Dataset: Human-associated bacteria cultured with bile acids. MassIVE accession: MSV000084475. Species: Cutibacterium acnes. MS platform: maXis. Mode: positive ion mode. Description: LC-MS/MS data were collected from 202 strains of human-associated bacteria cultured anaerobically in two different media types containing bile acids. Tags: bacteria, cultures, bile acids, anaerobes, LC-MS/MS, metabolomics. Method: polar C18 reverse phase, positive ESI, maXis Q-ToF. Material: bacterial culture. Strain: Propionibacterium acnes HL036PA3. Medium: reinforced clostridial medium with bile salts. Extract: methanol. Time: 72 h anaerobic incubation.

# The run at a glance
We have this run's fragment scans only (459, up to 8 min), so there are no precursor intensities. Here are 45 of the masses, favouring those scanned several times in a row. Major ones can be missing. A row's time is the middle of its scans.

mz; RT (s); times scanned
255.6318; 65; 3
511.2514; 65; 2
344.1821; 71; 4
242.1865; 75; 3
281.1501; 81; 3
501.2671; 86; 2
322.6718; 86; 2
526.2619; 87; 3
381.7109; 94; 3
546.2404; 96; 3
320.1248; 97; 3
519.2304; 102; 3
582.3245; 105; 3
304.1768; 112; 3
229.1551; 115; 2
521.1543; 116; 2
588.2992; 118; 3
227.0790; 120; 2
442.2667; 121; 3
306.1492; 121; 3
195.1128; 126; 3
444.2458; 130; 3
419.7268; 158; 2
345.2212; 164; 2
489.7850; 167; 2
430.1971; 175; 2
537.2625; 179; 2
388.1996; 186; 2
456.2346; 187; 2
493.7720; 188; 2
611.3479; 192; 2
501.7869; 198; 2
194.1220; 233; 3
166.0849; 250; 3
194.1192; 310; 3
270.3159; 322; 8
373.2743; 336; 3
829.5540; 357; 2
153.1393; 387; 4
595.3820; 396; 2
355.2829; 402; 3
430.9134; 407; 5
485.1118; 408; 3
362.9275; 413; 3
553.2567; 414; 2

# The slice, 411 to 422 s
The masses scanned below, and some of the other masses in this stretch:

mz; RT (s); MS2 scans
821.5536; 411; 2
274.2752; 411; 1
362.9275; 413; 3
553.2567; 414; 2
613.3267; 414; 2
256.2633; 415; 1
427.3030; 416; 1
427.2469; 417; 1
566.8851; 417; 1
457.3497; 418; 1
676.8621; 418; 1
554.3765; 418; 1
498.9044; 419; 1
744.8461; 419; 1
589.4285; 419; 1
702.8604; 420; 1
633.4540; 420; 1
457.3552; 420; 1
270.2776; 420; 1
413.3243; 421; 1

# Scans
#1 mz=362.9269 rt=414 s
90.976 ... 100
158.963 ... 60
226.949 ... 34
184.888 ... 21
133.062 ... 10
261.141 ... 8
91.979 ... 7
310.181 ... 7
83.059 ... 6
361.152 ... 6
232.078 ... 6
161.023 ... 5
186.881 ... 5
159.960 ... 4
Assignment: Likely salt cluster ion. Estimated probability 0.80.

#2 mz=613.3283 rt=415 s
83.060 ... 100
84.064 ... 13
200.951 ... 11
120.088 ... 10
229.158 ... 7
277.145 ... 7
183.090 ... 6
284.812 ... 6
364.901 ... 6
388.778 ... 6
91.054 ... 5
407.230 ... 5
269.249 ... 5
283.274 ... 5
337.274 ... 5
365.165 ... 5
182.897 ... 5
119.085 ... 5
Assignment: Best ion formula, uncertain: C34H37N12+. A better scan would help confirm this. Estimated probability 0.73.
Annotated peaks:
- 83.060 = C4H7N2+
- 91.054 = C7H7+
- 119.085 = C9H11+
- 277.145 = C17H17N4+

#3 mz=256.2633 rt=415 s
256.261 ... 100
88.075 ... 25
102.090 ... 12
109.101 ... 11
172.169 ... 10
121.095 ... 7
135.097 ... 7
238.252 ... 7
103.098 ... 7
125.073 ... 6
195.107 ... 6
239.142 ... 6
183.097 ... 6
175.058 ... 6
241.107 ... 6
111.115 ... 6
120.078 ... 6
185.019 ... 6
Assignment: Mass differences fit H2O to 238.252. Tentative formulas, best first: C16H34NO+, score 0.91. The first would be C16H33NO as [M+H]+. Assuming C16H34NO+: assigned ions: 238.252 C16H32N+, 172.169 C10H22NO+, 109.101 C8H13+, 102.090 C5H12NO+, 88.075 C4H10NO+. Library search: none.

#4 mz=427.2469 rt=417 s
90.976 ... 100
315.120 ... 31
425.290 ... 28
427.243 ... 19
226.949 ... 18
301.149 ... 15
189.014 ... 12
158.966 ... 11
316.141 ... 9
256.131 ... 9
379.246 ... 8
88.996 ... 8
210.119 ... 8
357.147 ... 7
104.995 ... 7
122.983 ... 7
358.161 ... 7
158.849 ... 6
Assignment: Best ion formula, uncertain: C24H36NaO5+. A better scan would help confirm this. Some main peaks are unassigned, so the spectrum may be mixed.

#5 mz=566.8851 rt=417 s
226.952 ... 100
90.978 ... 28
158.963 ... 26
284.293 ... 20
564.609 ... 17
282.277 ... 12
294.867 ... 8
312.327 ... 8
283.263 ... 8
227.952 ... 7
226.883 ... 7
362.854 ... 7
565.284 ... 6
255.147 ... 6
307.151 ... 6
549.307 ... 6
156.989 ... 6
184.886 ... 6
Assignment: Likely salt cluster ion. A better scan would help confirm this. Estimated probability 0.74.

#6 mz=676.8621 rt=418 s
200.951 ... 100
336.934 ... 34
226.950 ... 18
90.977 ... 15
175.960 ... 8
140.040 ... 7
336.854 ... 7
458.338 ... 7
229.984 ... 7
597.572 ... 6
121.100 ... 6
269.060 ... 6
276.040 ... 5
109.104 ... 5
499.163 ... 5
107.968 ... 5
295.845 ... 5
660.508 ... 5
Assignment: Likely inorganic or metal-containing ion. A better scan would help confirm this. Estimated probability 0.78.

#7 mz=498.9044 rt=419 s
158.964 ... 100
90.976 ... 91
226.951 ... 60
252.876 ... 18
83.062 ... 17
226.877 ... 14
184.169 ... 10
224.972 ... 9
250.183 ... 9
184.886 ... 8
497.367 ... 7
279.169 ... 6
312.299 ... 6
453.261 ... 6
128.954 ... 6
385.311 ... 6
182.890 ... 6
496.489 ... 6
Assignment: Likely salt cluster ion. Estimated probability 0.96.

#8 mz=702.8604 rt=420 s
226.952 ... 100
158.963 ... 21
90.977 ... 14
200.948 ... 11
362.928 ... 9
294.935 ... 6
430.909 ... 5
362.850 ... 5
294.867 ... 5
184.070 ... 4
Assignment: Likely salt cluster ion. Estimated probability 0.82.

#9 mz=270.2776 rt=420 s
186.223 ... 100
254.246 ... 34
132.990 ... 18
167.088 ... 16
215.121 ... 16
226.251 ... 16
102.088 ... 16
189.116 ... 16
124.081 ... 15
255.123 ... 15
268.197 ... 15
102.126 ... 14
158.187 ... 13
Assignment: Best ion formula, uncertain: C17H36NO+. A better scan would help confirm this.

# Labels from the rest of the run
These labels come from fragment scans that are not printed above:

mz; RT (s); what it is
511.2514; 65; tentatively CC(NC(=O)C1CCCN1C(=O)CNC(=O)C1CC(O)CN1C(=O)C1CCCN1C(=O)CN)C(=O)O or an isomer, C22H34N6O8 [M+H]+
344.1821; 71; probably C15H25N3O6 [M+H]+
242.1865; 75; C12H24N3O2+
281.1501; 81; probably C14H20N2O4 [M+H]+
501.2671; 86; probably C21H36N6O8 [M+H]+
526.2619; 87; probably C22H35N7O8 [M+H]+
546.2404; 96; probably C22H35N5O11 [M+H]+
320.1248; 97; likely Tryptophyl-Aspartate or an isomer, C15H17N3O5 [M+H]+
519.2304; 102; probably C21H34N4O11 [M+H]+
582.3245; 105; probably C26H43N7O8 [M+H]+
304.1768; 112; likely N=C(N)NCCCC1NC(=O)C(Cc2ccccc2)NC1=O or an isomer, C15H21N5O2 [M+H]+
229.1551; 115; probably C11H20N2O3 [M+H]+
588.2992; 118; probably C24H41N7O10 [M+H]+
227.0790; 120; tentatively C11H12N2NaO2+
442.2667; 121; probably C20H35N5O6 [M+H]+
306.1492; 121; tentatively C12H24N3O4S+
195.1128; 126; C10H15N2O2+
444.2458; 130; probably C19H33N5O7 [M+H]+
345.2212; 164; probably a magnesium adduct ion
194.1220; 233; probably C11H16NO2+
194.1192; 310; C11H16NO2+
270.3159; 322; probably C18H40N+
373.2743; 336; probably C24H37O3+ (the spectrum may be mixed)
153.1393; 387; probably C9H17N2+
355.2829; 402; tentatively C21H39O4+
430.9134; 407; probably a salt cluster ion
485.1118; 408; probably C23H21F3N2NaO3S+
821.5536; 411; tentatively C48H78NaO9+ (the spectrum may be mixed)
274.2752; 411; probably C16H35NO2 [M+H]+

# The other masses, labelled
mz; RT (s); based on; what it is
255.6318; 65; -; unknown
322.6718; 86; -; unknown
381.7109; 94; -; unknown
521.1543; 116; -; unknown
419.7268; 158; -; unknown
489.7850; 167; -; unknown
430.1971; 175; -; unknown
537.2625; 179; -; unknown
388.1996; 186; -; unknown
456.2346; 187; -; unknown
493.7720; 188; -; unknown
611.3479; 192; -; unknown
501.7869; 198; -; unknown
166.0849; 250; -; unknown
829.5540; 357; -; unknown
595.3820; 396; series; probably an ethoxylated polymer, one of a series 44.026 Da apart in neutral mass
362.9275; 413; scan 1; probably a salt cluster ion
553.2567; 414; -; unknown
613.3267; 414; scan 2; tentatively C34H37N12+
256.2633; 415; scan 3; unknown
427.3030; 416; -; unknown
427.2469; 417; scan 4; tentatively C24H36NaO5+ (the spectrum may be mixed)
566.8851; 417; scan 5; probably a salt cluster ion
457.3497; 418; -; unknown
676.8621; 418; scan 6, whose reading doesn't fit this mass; unknown
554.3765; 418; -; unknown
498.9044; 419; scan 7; probably a salt cluster ion
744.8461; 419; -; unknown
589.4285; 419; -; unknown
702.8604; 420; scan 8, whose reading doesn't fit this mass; unknown
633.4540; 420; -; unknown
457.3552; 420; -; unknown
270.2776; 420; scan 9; tentatively C17H36NO+
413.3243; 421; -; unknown